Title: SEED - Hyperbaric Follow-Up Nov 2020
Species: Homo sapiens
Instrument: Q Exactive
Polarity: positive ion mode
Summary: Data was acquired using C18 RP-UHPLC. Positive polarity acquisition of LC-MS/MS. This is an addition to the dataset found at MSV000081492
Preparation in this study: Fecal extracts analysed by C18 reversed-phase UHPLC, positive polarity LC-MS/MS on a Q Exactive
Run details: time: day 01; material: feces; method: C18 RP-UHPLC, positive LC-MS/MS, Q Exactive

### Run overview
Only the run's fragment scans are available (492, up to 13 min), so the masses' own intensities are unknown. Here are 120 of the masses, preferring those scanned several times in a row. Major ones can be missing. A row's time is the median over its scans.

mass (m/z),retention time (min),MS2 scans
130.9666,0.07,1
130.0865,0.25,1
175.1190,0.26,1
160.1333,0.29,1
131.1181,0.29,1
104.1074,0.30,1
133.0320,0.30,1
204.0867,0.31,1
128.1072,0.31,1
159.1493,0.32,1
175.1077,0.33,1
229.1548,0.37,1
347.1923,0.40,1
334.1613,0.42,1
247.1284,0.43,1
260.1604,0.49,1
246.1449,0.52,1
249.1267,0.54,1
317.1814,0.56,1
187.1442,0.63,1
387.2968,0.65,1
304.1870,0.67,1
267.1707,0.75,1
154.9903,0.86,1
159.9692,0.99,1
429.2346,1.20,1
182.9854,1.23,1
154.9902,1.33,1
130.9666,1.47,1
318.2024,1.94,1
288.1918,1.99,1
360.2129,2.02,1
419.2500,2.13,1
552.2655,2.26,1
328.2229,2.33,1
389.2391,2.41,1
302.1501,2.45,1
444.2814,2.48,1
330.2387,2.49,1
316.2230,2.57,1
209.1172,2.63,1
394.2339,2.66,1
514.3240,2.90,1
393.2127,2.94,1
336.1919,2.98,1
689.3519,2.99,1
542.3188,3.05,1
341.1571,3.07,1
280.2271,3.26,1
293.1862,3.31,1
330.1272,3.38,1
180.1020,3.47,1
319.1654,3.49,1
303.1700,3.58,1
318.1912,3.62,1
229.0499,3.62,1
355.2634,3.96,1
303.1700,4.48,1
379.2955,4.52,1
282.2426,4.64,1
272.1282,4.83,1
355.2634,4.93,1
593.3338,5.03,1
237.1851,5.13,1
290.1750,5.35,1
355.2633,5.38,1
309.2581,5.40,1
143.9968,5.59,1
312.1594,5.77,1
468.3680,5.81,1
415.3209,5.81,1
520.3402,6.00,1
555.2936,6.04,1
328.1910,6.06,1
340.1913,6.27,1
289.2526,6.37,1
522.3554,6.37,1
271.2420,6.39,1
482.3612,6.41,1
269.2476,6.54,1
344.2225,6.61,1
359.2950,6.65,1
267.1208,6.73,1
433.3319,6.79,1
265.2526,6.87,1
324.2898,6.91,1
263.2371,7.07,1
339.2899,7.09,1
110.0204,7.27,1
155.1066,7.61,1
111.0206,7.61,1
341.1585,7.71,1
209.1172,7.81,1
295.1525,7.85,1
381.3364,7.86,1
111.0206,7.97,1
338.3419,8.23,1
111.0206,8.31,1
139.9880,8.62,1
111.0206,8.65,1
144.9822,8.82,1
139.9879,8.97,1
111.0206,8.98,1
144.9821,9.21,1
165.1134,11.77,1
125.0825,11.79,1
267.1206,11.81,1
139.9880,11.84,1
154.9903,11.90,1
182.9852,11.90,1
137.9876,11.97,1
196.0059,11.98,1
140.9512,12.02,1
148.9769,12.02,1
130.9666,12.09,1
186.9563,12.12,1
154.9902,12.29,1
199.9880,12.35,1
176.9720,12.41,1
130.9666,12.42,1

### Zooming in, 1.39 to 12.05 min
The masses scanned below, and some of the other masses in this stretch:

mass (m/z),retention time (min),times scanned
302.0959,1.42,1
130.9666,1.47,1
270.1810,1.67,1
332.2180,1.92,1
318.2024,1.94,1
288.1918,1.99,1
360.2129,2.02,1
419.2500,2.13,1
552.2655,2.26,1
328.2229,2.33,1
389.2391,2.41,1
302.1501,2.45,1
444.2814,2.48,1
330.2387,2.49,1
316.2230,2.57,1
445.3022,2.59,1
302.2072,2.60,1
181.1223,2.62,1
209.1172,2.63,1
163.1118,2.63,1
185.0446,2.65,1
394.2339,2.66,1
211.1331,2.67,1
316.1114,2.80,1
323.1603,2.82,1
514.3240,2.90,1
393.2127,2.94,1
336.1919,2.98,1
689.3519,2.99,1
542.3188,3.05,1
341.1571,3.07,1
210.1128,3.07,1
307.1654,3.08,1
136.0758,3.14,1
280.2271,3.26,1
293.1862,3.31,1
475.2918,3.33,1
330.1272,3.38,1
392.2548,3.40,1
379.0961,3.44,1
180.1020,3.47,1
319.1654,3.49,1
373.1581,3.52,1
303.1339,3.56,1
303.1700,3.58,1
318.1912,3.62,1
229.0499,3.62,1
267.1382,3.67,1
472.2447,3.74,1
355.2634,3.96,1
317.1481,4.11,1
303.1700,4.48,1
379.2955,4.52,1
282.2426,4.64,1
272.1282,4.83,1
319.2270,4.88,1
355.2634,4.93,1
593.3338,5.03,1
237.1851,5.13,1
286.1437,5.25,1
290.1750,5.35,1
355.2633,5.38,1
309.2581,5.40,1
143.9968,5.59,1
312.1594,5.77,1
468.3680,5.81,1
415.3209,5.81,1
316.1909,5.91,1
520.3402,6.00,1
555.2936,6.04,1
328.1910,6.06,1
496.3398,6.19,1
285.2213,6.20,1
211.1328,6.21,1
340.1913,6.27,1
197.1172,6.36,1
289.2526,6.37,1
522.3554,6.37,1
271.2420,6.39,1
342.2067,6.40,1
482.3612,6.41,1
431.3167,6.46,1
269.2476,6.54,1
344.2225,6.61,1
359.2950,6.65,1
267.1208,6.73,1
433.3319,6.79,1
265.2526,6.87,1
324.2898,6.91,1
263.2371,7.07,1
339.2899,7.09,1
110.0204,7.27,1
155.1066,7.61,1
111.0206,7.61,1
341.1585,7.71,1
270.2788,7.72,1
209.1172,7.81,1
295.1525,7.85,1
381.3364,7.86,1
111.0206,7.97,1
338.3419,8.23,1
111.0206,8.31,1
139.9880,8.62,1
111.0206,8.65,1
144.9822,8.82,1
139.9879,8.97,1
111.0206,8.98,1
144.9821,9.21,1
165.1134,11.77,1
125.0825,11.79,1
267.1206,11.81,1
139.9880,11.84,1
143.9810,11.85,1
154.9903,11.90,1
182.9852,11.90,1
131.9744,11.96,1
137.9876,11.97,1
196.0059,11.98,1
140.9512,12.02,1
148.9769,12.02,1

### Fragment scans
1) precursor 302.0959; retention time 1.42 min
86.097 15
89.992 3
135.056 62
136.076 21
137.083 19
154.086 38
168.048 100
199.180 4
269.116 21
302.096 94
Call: Tentatively Cc1c[nH]c(CSc2nc3ccc(O)cc3[nH]2)c(C)c1=O (C15H15N3O2S, [M+H]+).
Annotated peaks: 135.056 C7H7N2O+ | 136.076 C8H10NO+ | 137.083 C8H11NO+• | 154.086 C8H12NO2+ | 168.048 C8H10NOS+ | 269.116 C15H15N3O2+• | 302.096 C15H16N3O2S+ (precursor)
Candidates for C15H15N3O2S [M+H]+, with the chance of each: Cc1c[nH]c(CSc2nc3ccc(O)cc3[nH]2)c(C)c1=O: 57% | COc1ccnc(CSc2nc3c(O)cccc3[nH]2)c1C (in silico): 4% | not listed: 39%

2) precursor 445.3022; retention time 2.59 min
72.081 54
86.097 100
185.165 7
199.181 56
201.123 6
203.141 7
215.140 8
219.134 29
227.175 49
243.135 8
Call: Ion C21H41N4O6+, likely [M+H]+ of C21H40N4O6; structure open.
Annotated peaks: 72.081 C4H10N+ | 86.097 C5H12N+ | 185.165 C10H21N2O+ | 199.181 C11H23N2O+ | 201.123 C9H17N2O3+ | 203.141 C9H19N2O3+ | 215.140 C10H19N2O3+ | 219.134 C9H19N2O4+ | 227.175 C12H23N2O2+ | 243.135 C11H19N2O4+

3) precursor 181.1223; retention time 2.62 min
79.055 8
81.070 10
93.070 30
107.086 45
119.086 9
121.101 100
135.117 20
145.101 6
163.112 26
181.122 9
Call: Ion C11H17O2+, likely [M+H]+ of C11H16O2; structure open.
Annotated peaks: 79.055 C6H7+ | 81.070 C6H9+ | 93.070 C7H9+ loss of C4H8O2 | 107.086 C8H11+ loss of C3H6O2 | 119.086 C9H11+ loss of C2H6O2 | 121.101 C9H13+ loss of C2H4O2 | 135.117 C10H15+ loss of CH2O2 | 145.101 C11H13+ loss of 2 H2O | 163.112 C11H15O+ loss of H2O | 181.122 C11H17O2+ (precursor)

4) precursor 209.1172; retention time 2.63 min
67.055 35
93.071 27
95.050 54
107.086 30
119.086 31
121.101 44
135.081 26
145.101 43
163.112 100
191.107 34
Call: Ion formula C12H17O3+; adduct and structure open.
Annotated peaks: 67.055 C5H7+ | 93.071 C7H9+ | 95.050 C6H7O+ | 107.086 C8H11+ | 119.086 C9H11+ loss of C3H6O3 | 121.101 C9H13+ loss of C3H4O3 | 135.081 C9H11O+ loss of C3H6O2 | 145.101 C11H13+ loss of CH2O2 + H2O | 163.112 C11H15O+ loss of CH2O2 | 191.107 C12H15O2+ loss of H2O

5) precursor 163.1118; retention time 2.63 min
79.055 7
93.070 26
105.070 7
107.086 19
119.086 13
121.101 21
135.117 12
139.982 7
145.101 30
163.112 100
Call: Elutes with scan 3, and together they fit one molecule, C11H16O2, as [M+H]+ there and [M+H-H2O]+ here. So this ion is probably C11H15O+.
Annotated peaks: 79.055 C6H7+ loss of C5H8O | 93.070 C7H9+ loss of C4H6O | 105.070 C8H9+ loss of C3H6O | 107.086 C8H11+ loss of C3H4O | 119.086 C9H11+ loss of C2H4O | 121.101 C9H13+ loss of C2H2O | 135.117 C10H15+ loss of CO | 145.101 C11H13+ loss of H2O | 163.112 C11H15O+ (precursor)

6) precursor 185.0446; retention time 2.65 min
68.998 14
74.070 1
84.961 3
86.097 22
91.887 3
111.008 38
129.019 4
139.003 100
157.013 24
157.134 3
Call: Precursor loses C2H4 to 157.013, C2H6O to 139.003. By mass alone: 111.008 C5H3O3+.

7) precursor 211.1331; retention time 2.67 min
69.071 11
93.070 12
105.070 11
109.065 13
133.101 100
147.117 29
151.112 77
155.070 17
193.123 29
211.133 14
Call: Jasmonic acid, C12H18O3, [M+H]+, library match (level 2). SMILES O=C1CCC(CC(=O)O)C1CC=CCC.
Annotated peaks: 69.071 C5H9+ (piece *CC=CCC) | 93.070 C7H9+ | 105.070 C8H9+ | 109.065 C7H9O+ | 133.101 C10H13+ loss of C2H6O3 | 147.117 C11H15+ loss of CH2O2 + H2O | 151.112 C10H15O+ (piece *C1CCC(=O)C1CC=CCC) | 155.070 C8H11O3+ (piece *CC1C(=O)CCC1CC(=O)O) | 193.123 C12H17O2+ loss of H2O | 211.133 C12H19O3+ (precursor)

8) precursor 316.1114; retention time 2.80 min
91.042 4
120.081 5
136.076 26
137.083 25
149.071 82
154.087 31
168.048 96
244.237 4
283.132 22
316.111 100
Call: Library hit: Omeprazole 4-desmethylthioether; C16H17N3O2S; [M+H]+; COc1ccc2[nH]c(SCc3[nH]cc(C)c(=O)c3C)nc2c1.
Annotated peaks: 136.076 C8H10NO+ (piece *Cc1[nH]cc(C)c(=O)c1C) | 137.083 C8H11NO+• | 149.071 C8H9N2O+ (piece *c1nc2cc(OC)ccc2[nH]1) | 168.048 C8H10NOS+ (piece *SCc1[nH]cc(C)c(=O)c1C) | 283.132 C16H17N3O2+• | 316.111 C16H18N3O2S+ (precursor)

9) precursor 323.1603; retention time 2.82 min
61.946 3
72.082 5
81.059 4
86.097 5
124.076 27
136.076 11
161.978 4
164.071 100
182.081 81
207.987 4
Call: Best ion formula, uncertain: C16H23N2O5+.
Annotated peaks: 72.082 C4H10N+ | 86.097 C5H12N+ | 124.076 C7H10NO+ | 136.076 C8H10NO+ | 164.071 C9H10NO2+ | 182.081 C9H12NO3+

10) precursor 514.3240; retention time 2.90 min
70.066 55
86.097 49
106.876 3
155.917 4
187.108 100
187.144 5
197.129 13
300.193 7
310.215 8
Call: Best ion formula, uncertain: C24H44N5O7+.
Annotated peaks: 70.066 C4H8N+ | 86.097 C5H12N+ | 187.108 C8H15N2O3+ | 187.144 C9H19N2O2+ | 197.129 C10H17N2O2+ | 300.193 C14H26N3O4+

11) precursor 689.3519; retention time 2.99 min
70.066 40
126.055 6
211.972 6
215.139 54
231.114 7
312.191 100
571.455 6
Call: Ion C33H49N6O10+, likely [M+H]+ of C33H48N6O10; structure open.
Annotated peaks: 70.066 C4H8N+ | 126.055 C6H8NO2+ | 231.114 C13H15N2O2+ | 312.191 C13H24N6O3+•
Candidates for C33H48N6O10 [M+H]+, with the chance of each: CC(C)C(NC(=O)C1CCCN1C(=O)C1CCCN1C(=O)C(NC(=O)C(Cc1ccccc1)NC(=O)C(N)CCC(=O)O)C(C)O)C(=O)O (in silico): 21% | not listed: 79%

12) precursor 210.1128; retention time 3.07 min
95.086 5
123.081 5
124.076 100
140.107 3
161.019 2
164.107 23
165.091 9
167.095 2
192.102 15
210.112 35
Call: Ion C11H16NO3+, likely [M+H]+ of C11H15NO3; structure open.
Annotated peaks: 95.086 C7H11+ | 123.081 C8H11O+ loss of C3H5NO2 | 124.076 C7H10NO+ loss of C4H6O2 | 164.107 C10H14NO+ loss of CH2O2 | 165.091 C10H13O2+ loss of CH3NO | 192.102 C11H14NO2+ loss of H2O | 210.112 C11H16NO3+ (precursor)

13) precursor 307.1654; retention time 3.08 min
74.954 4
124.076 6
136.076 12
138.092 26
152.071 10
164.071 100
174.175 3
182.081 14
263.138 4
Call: Ion formula C16H23N2O4+; adduct and structure open.
Annotated peaks: 124.076 C7H10NO+ | 136.076 C8H10NO+ | 138.092 C8H12NO+ | 152.071 C8H10NO2+ | 164.071 C9H10NO2+ | 182.081 C9H12NO3+

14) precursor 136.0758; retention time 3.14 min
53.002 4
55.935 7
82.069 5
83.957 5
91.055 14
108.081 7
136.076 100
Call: Ion formula C8H10NO+; adduct and structure open.
Annotated peaks: 53.002 C3HO+ loss of C5H9N | 91.055 C7H7+ loss of CH3NO | 108.081 C7H10N+ loss of CO | 136.076 C8H10NO+ (precursor)

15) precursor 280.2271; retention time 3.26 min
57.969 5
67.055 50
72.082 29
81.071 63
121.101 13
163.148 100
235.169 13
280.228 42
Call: Ion C17H30NO2+, likely [M+H]+ of C17H29NO2; structure open.
Annotated peaks: 67.055 C5H7+ | 72.082 C4H10N+ | 81.071 C6H9+ | 121.101 C9H13+ | 163.148 C12H19+ | 235.169 C15H23O2+ loss of C2H7N | 280.228 C17H30NO2+ (precursor)
Candidates for C17H29NO2 [M+H]+, with the chance of each: 2-(dimethylamino)ethyl 3,5-dimethyladamantane-1-carboxylate, CN(C)CCOC(=O)C12CC3CC(C)(CC(C)(C3)C1)C2: 16% | not listed: 84%

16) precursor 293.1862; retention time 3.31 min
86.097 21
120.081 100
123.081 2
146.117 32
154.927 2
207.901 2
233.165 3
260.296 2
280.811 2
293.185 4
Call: Ion C16H25N2O3+, likely [M+H]+ of C16H24N2O3; structure open. Class: Carboxylic acids and derivatives.
Annotated peaks: 86.097 C5H12N+ | 120.081 C8H10N+ | 146.117 C7H16NO2+ | 293.185 C16H25N2O3+ (precursor)
Candidates for C16H24N2O3 [M+H]+, with the chance of each: COC(=O)C(CC(C)C)NC(=O)C(N)Cc1ccccc1: 46% | COC(=O)C(Cc1ccccc1)NC(=O)C(N)CC(C)C: 7% | CCC(C)C(NC(=O)C(N)Cc1ccccc1)C(=O)OC (in silico): 3% | not listed: 44%

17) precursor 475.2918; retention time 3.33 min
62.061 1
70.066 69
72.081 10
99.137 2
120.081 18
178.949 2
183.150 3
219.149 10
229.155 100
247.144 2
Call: Ion formula C25H39N4O5+; adduct and structure open. Class: Polypeptides.
Annotated peaks: 70.066 C4H8N+ | 72.081 C4H10N+ | 120.081 C8H10N+ | 219.149 C13H19N2O+ | 229.155 C11H21N2O3+

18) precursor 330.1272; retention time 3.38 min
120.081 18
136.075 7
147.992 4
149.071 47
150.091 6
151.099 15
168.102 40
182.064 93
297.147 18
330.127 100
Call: [M+H]+, C17H19N3O2S, COc1ccc2nc(SCc3ncc(C)c(OC)c3C)[nH]c2c1, Ufiprazole [level 2].
Annotated peaks: 120.081 C8H10N+ | 136.075 C8H10NO+ (piece *c1ncc(C)c(OC)c1C) | 149.071 C8H9N2O+ (piece *c1nc2ccc(OC)cc2[nH]1) | 150.091 C9H12NO+ (piece *Cc1ncc(C)c(OC)c1C) | 151.099 C9H13NO+• | 168.102 C9H14NO2+ | 182.064 C9H12NOS+ (piece *SCc1ncc(C)c(OC)c1C) | 297.147 C17H19N3O2+• | 330.127 C17H20N3O2S+ (precursor)

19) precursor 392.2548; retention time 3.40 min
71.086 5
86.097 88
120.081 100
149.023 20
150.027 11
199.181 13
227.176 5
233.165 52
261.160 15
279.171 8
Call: Ion C21H34N3O4+, likely [M+H]+ of C21H33N3O4; structure open.
Annotated peaks: 71.086 C5H11+ | 86.097 C5H12N+ | 120.081 C8H10N+ | 149.023 C8H5O3+ | 199.181 C11H23N2O+ | 227.176 C12H23N2O2+ | 233.165 C14H21N2O+ | 261.160 C15H21N2O2+ | 279.171 C15H23N2O3+
Candidates for C21H33N3O4 [M+H]+, with the chance of each: Ile-Phe-Ile, CCC(C)C(N)C(=O)NC(Cc1ccccc1)C(=O)NC(C(=O)O)C(C)CC: 9% | Leu-Phe-Ile, CCC(C)C(NC(=O)C(Cc1ccccc1)NC(=O)C(N)CC(C)C)C(=O)O: 7% | Leu-Phe-Leu, CC(C)CC(N)C(=O)NC(Cc1ccccc1)C(=O)NC(CC(C)C)C(=O)O: 5% | Ile-Phe-Leu, CCC(C)C(N)C(=O)NC(Cc1ccccc1)C(=O)NC(CC(C)C)C(=O)O: 3% | not listed: 76%

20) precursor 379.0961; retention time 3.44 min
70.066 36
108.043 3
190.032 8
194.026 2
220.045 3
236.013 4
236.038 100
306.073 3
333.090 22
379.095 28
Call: Ion C17H19N2O6S+, likely [M+H]+ of C17H18N2O6S; structure open. Class: Carboxylic acids and derivatives.
Annotated peaks: 70.066 C4H8N+ | 190.032 C10H8NOS+ | 236.038 C11H10NO3S+ | 379.095 C17H19N2O6S+ (precursor)

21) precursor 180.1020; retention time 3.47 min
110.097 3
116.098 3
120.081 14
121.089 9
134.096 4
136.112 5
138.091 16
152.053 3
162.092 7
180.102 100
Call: Ion formula C10H14NO2+; adduct and structure open.
Annotated peaks: 110.097 C7H12N+ loss of C3H2O2 | 120.081 C8H10N+ loss of C2H4O2 | 121.089 C8H11N+• | 134.096 C9H12N+ loss of CH2O2 | 136.112 C9H14N+ loss of CO2 | 138.091 C8H12NO+ loss of C2H2O | 162.092 C10H12NO+ loss of H2O | 180.102 C10H14NO2+ (precursor)

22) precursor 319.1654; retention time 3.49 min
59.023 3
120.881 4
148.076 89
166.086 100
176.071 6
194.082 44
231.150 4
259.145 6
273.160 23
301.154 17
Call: Ion C17H23N2O4+, likely [M+H]+ of C17H22N2O4; structure open.
Annotated peaks: 148.076 C9H10NO+ | 166.086 C9H12NO2+ | 176.071 C10H10NO2+ | 194.082 C10H12NO3+ | 231.150 C14H19N2O+ loss of C3H4O3 | 259.145 C15H19N2O2+ loss of C2H4O2 | 273.160 C16H21N2O2+ loss of CH2O2

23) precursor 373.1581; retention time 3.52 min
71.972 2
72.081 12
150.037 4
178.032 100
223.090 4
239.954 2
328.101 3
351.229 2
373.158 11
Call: C20H24N2O3S, seen as [M+H]+; assigned to Desacetyldiltiazem, COc1ccc(C2Sc3ccccc3N(CCN(C)C)C(=O)C2O)cc1. Class: Benzothiazepines.
Annotated peaks: 72.081 C4H10N+ (piece *CCN(C)C) | 150.037 C8H8NS+ | 178.032 C9H8NOS+ | 373.158 C20H25N2O3S+ (precursor)
Candidates for C20H24N2O3S [M+H]+, with the chance of each: Desacetyldiltiazem, COc1ccc(C2Sc3ccccc3N(CCN(C)C)C(=O)C2O)cc1: 99% | not listed: 1%

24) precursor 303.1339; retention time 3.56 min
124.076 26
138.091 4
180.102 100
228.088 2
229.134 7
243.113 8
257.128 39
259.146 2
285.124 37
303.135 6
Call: Ion C16H19N2O4+, likely [M+H]+ of C16H18N2O4; structure open.
Annotated peaks: 124.076 C7H10NO+ | 180.102 C10H14NO2+ | 229.134 C14H17N2O+ loss of C2H2O3 | 243.113 C14H15N2O2+ loss of C2H4O2 | 257.128 C15H17N2O2+ loss of CH2O2 | 285.124 C16H17N2O3+ loss of H2O | 303.135 C16H19N2O4+ (precursor)
Candidates for C16H18N2O4 [M+H]+, with the chance of each: C=CC1=C(C)C(=CC2=C(C)C(CCC(=O)O)C(=O)N2)NC1=O: 17% | not listed: 83%

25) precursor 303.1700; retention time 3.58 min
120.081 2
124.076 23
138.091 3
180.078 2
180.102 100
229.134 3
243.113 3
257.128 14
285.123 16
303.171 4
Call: Best ion formula, uncertain: C17H23N2O3+.
Annotated peaks: 124.076 C7H10NO+ | 180.102 C10H14NO2+ | 303.171 C17H23N2O3+ (precursor)

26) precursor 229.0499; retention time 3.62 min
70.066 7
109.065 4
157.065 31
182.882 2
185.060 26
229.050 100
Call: Precursor loses CO2 to 185.060.

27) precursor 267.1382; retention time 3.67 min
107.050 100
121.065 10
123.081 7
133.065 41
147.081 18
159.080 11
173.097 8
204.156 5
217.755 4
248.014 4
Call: Ion formula C18H19O2+; adduct and structure open.
Annotated peaks: 107.050 C7H7O+ | 121.065 C8H9O+ | 123.081 C8H11O+ | 133.065 C9H9O+ | 147.081 C10H11O+ | 159.080 C11H11O+ | 173.097 C12H13O+ loss of C6H6O

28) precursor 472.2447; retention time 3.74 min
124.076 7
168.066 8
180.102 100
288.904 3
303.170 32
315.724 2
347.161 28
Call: Formula candidates: C25H34N3O6+ 0.53. Top candidate: [M+H]+ of C25H33N3O6. Under C25H34N3O6+: fragment formulas: 347.161 C18H23N2O5+, 303.170 C17H23N2O3+, 180.102 C10H14NO2+, 168.066 C8H10NO3+, 124.076 C7H10NO+.

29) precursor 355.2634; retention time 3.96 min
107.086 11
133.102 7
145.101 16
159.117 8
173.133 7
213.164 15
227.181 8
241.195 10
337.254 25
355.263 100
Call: Ion formula C24H35O2+; adduct and structure open.
Annotated peaks: 107.086 C8H11+ | 133.102 C10H13+ | 145.101 C11H13+ | 159.117 C12H15+ | 173.133 C13H17+ | 213.164 C16H21+ | 227.181 C17H23+ | 241.195 C18H25+ | 337.254 C24H33O+ loss of H2O | 355.263 C24H35O2+ (precursor)

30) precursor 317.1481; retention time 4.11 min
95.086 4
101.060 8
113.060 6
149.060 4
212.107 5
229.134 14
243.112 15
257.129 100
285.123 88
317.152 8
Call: Precursor loses CH4O to 285.123, C2H4O2 to 257.129. By mass alone: 113.060 C6H9O2+, 101.060 C5H9O2+.

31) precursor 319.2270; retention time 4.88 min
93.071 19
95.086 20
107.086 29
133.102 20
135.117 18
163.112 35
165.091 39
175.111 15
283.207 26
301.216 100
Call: Ion formula C20H31O3+; adduct and structure open.
Annotated peaks: 93.071 C7H9+ | 95.086 C7H11+ | 107.086 C8H11+ | 133.102 C10H13+ | 135.117 C10H15+ | 163.112 C11H15O+ | 165.091 C10H13O2+ | 283.207 C20H27O+ loss of 2 H2O

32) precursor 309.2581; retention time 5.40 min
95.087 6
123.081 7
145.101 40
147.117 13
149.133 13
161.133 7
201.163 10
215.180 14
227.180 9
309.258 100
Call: Best ion formula, uncertain: C23H33+.
Annotated peaks: 95.087 C7H11+ | 145.101 C11H13+ | 147.117 C11H15+ | 149.133 C11H17+ | 161.133 C12H17+ | 201.163 C15H21+ | 215.180 C16H23+ loss of C7H10 | 227.180 C17H23+ loss of C6H10 | 309.258 C23H33+ (precursor)

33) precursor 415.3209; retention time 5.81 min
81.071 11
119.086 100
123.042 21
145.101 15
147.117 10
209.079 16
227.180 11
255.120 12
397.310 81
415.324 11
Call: Ion formula C27H43O3+; adduct and structure open.
Annotated peaks: 81.071 C6H9+ | 119.086 C9H11+ | 145.101 C11H13+ | 147.117 C11H15+ | 227.180 C17H23+ | 397.310 C27H41O2+ loss of H2O | 415.324 C27H43O3+ (precursor)
Candidates, with the chance of each: CC(CCCC(C)C1CCC2C3=CC=C4CC(O)CCC4(C)C3CCC21C)C(=O)O as [M+H]+: 7% | trihydroxycholestanoic acid, CC(CCCC(C)C1CCC2C3C(O)CC4CC(O)CCC4(C)C3CC(O)C12C)C(=O)O as [M+H-2H2O]+: 5% | not listed: 88%

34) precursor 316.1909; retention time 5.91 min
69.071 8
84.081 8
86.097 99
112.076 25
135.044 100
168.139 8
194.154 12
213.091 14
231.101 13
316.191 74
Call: Level 3: C19H25NO3 | [M+H]+ | piperettine or isomer | O=C(CCCCC=Cc1ccc2c(c1)OCO2)N1CCCCC1.
Annotated peaks: 84.081 C5H10N+ | 86.097 C5H12N+ | 112.076 C6H10NO+ | 135.044 C8H7O2+ | 194.154 C12H20NO+ | 213.091 C14H13O2+ | 231.101 C14H15O3+ loss of C5H11N | 316.191 C19H26NO3+ (precursor)

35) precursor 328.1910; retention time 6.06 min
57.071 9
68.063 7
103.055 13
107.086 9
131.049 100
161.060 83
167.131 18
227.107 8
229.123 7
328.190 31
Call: Ion formula C20H26NO3+; adduct and structure open. Class: Benzodioxoles.
Annotated peaks: 57.071 C4H9+ | 103.055 C8H7+ | 107.086 C8H11+ | 131.049 C9H7O+ | 161.060 C10H9O2+ | 227.107 C15H15O2+ | 229.123 C15H17O2+ loss of C5H9NO | 328.190 C20H26NO3+ (precursor)

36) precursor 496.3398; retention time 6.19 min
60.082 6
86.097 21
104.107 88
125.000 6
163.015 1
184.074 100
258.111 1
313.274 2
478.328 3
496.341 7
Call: Fragments are those of a lysophosphatidylcholine. Mass fits LPC 16:0, C24H50NO7P, as [M+H]+.
Annotated peaks: 60.082 C3H10N+ | 86.097 C5H12N+ | 104.107 C5H14NO+ | 125.000 C2H6O4P+ | 184.074 C5H15NO4P+ | 496.341 C24H51NO7P+ (precursor)

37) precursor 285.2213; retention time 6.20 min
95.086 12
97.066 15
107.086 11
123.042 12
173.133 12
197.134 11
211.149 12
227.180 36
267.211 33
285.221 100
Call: Ion formula C20H29O+; adduct and structure open. Class: Steroids and steroid derivatives.
Annotated peaks: 95.086 C7H11+ | 97.066 C6H9O+ | 107.086 C8H11+ | 173.133 C13H17+ | 197.134 C15H17+ loss of C5H12O | 211.149 C16H19+ loss of C4H10O | 227.180 C17H23+ loss of C3H6O | 267.211 C20H27+ loss of H2O | 285.221 C20H29O+ (precursor)

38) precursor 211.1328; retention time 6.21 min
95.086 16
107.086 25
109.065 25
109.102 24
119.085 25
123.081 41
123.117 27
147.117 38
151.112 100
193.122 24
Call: Ion C12H19O3+, likely [M+H]+ of C12H18O3; structure open.
Annotated peaks: 95.086 C7H11+ | 107.086 C8H11+ | 109.065 C7H9O+ | 109.102 C8H13+ | 119.085 C9H11+ loss of C3H8O3 | 123.081 C8H11O+ loss of C4H8O2 | 123.117 C9H15+ loss of C3H4O3 | 147.117 C11H15+ loss of CH2O2 + H2O | 151.112 C10H15O+ loss of C2H4O2 | 193.122 C12H17O2+ loss of H2O

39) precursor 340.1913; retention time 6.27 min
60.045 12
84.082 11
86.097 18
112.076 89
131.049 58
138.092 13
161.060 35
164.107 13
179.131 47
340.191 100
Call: Ion formula C21H26NO3+; adduct and structure open. Class: Benzodioxoles.
Annotated peaks: 60.045 C2H6NO+ | 84.082 C5H10N+ | 86.097 C5H12N+ | 112.076 C6H10NO+ | 131.049 C9H7O+ | 138.092 C8H12NO+ | 161.060 C10H9O2+ | 164.107 C10H14NO+ | 179.131 C11H17NO+• | 340.191 C21H26NO3+ (precursor)

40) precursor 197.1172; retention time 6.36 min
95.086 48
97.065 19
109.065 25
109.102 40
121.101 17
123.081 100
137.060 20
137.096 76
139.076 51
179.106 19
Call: Ion formula C11H17O3+; adduct and structure open.
Annotated peaks: 95.086 C7H11+ | 97.065 C6H9O+ | 109.065 C7H9O+ loss of C4H8O2 | 109.102 C8H13+ loss of C3H4O3 | 121.101 C9H13+ loss of C2H4O3 | 123.081 C8H11O+ loss of C3H6O2 | 137.060 C8H9O2+ loss of C3H8O | 137.096 C9H13O+ loss of C2H4O2 | 139.076 C8H11O2+ loss of C3H6O | 179.106 C11H15O2+ loss of H2O

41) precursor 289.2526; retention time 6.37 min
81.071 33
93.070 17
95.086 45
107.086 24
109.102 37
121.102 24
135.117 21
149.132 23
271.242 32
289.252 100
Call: Ion formula C20H33O+; adduct and structure open.
Annotated peaks: 81.071 C6H9+ | 93.070 C7H9+ | 95.086 C7H11+ | 107.086 C8H11+ | 109.102 C8H13+ | 121.102 C9H13+ | 135.117 C10H15+ | 149.132 C11H17+ | 271.242 C20H31+ loss of H2O | 289.252 C20H33O+ (precursor)

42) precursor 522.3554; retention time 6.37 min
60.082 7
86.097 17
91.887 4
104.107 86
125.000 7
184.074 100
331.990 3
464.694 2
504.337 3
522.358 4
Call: Lipid: LPC 18:1 (C26H52NO7P, [M+H]+).
Annotated peaks: 60.082 C3H10N+ | 86.097 C5H12N+ | 104.107 C5H14NO+ | 125.000 C2H6O4P+ | 184.074 C5H15NO4P+ | 522.358 C26H53NO7P+ (precursor)

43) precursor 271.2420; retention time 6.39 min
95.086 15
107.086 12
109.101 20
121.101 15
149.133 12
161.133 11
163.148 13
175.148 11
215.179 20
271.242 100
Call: Ion formula C20H31+; adduct and structure open.
Annotated peaks: 95.086 C7H11+ | 107.086 C8H11+ | 109.101 C8H13+ | 121.101 C9H13+ | 149.133 C11H17+ | 161.133 C12H17+ | 163.148 C12H19+ | 175.148 C13H19+ loss of C7H12 | 271.242 C20H31+ (precursor)

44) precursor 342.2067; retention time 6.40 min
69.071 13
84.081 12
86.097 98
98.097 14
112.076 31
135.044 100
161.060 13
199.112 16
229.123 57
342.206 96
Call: Neutral formula C21H27NO3 ([M+H]+); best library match Pipernonaline, SMILES O=C(C=CCCCCC=Cc1ccc2c(c1)OCO2)N1CCCCC1.
Annotated peaks: 69.071 C5H9+ | 84.081 C5H10N+ tetrahydropyridinium (piperidine type) | 86.097 C5H12N+ (piece *N1CCCCC1) | 98.097 C6H12N+ | 112.076 C6H10NO+ (piece *C(=O)N1CCCCC1) | 135.044 C8H7O2+ | 161.060 C10H9O2+ (piece *CC=Cc1ccc2c(c1)OCO2) | 199.112 C14H15O+ | 229.123 C15H17O2+ (piece *C=CCCCCC=Cc1ccc2c(c1)OCO2) | 342.206 C21H28NO3+ (precursor)

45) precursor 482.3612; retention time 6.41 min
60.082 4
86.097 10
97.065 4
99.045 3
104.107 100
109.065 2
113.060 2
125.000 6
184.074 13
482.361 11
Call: Lipid LPC O-16:0 (C24H52NO6P, [M+H]+), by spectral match.
Annotated peaks: 60.082 C3H10N+ | 86.097 C5H12N+ | 104.107 C5H14NO+ | 125.000 C2H6O4P+ | 184.074 C5H15NO4P+ | 482.361 C24H53NO6P+ (precursor)

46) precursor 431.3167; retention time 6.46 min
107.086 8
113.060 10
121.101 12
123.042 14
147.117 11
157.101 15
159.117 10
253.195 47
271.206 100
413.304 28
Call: Ion C27H43O4+, likely [M+H]+ of C27H42O4; structure open.
Annotated peaks: 107.086 C8H11+ | 113.060 C6H9O2+ | 121.101 C9H13+ | 147.117 C11H15+ | 157.101 C12H13+ | 159.117 C12H15+ | 253.195 C19H25+ | 271.206 C19H27O+

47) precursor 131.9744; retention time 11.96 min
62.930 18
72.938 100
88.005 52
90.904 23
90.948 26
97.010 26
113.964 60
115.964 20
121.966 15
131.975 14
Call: Reads as iron adduct ion (FeC2H6NO2+).

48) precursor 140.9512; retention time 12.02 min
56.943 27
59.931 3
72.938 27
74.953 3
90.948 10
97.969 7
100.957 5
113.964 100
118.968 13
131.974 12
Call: Likely inorganic or metal-containing ion.

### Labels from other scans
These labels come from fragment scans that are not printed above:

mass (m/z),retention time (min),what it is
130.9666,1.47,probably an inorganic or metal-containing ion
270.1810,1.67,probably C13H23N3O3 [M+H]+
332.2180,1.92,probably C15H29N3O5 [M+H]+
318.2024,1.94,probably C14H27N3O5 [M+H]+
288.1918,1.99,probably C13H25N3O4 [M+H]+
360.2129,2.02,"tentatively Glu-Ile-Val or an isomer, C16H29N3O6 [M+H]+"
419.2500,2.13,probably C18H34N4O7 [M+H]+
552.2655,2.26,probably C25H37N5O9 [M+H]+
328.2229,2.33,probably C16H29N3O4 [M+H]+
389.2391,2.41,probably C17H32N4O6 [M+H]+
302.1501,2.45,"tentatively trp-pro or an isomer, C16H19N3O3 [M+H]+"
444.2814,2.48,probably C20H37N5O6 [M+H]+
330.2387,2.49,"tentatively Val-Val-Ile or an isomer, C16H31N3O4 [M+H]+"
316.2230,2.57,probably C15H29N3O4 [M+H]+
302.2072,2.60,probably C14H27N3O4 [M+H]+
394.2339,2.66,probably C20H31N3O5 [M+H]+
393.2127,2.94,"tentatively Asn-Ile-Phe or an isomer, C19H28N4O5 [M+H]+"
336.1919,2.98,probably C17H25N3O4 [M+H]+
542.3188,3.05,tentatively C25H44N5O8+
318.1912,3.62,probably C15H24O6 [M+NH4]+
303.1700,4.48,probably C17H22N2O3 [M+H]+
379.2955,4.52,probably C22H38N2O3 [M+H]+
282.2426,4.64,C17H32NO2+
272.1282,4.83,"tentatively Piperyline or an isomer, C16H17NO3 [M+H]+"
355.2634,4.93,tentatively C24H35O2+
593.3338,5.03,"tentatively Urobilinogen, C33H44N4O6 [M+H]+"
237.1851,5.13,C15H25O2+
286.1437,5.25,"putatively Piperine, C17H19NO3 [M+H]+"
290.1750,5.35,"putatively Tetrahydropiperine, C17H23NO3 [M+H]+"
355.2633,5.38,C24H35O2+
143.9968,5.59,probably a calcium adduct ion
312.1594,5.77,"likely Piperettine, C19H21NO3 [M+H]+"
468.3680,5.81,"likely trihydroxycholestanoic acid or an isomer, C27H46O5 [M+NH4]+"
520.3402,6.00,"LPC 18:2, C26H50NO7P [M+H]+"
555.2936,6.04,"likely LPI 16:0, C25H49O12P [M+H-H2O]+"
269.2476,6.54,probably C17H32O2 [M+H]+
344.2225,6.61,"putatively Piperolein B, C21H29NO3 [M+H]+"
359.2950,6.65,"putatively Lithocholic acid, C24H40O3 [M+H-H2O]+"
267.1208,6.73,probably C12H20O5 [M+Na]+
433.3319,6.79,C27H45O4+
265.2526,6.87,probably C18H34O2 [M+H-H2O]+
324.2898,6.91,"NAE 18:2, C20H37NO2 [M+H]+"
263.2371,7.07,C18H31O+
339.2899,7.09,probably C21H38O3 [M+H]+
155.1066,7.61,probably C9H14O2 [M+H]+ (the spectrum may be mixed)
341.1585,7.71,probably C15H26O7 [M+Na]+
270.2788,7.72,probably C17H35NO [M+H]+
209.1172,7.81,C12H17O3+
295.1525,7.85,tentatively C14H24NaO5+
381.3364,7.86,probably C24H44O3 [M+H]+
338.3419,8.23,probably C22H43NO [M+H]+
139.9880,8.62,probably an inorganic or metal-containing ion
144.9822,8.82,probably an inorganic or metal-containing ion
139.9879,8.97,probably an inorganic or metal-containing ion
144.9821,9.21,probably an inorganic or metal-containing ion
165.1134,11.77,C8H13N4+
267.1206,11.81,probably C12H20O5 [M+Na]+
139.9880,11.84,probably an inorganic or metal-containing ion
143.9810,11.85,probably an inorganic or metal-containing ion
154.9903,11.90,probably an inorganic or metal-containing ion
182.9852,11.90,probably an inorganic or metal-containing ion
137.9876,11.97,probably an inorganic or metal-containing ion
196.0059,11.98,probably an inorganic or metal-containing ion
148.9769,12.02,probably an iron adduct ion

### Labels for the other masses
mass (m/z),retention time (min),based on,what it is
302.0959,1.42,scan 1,"tentatively Cc1c[nH]c(CSc2nc3ccc(O)cc3[nH]2)c(C)c1=O, C15H15N3O2S [M+H]+"
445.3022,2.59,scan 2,probably C21H40N4O6 [M+H]+
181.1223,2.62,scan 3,probably C11H16O2 [M+H]+
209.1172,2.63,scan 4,C12H17O3+
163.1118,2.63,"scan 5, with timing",probably [M+H-H2O]+ of the molecule that gives 181.1223 (C11H16O2)
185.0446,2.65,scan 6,not assigned
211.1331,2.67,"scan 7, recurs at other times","putatively Jasmonic acid, C12H18O3 [M+H]+ (perhaps background, or a peak's tail)"
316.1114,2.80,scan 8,"putatively Omeprazole 4-desmethylthioether, C16H17N3O2S [M+H]+"
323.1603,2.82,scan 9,tentatively C16H23N2O5+
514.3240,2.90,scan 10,tentatively C24H44N5O7+
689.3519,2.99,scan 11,probably C33H48N6O10 [M+H]+
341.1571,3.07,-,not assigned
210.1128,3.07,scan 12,probably C11H15NO3 [M+H]+
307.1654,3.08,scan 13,C16H23N2O4+
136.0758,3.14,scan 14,C8H10NO+
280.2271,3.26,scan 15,probably C17H29NO2 [M+H]+
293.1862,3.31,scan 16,probably C16H24N2O3 [M+H]+
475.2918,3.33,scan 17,C25H39N4O5+
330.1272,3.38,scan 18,"putatively Ufiprazole, C17H19N3O2S [M+H]+"
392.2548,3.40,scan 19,probably C21H33N3O4 [M+H]+
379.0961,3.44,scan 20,probably C17H18N2O6S [M+H]+
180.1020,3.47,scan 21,C10H14NO2+
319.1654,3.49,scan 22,probably C17H22N2O4 [M+H]+
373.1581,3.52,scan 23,"Desacetyldiltiazem, C20H24N2O3S [M+H]+"
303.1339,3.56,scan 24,probably C16H18N2O4 [M+H]+
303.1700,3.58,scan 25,tentatively C17H23N2O3+
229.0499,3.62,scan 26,not assigned
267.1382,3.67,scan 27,C18H19O2+
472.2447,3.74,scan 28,not assigned
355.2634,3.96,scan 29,C24H35O2+
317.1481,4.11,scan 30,not assigned
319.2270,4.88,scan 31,C20H31O3+
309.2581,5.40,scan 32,tentatively C23H33+
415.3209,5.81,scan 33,C27H43O3+
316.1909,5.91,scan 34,"tentatively piperettine or an isomer, C19H25NO3 [M+H]+"
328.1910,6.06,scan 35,C20H26NO3+
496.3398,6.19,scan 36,"LPC 16:0, C24H50NO7P [M+H]+"
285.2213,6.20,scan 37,C20H29O+
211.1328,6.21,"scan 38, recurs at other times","probably C12H18O3 [M+H]+ (perhaps background, or a peak's tail)"
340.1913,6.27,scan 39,C21H26NO3+
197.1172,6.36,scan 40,C11H17O3+
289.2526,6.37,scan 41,C20H33O+
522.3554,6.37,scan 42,"LPC 18:1, C26H52NO7P [M+H]+"
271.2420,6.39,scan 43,C20H31+
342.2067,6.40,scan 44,"putatively Pipernonaline, C21H27NO3 [M+H]+"
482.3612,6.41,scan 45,"putatively LPC O-16:0, C24H52NO6P [M+H]+"
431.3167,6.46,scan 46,probably C27H42O4 [M+H]+
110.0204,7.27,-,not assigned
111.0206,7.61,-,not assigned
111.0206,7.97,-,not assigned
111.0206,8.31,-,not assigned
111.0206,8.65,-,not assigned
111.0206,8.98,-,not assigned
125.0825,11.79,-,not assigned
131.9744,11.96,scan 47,probably an iron adduct ion
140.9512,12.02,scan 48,probably an inorganic or metal-containing ion

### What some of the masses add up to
- At 2.62 min, 2 masses probably come from one molecule, C11H16O2: 181.1223 [M+H]+ and 163.1118 [M+H-H2O]+.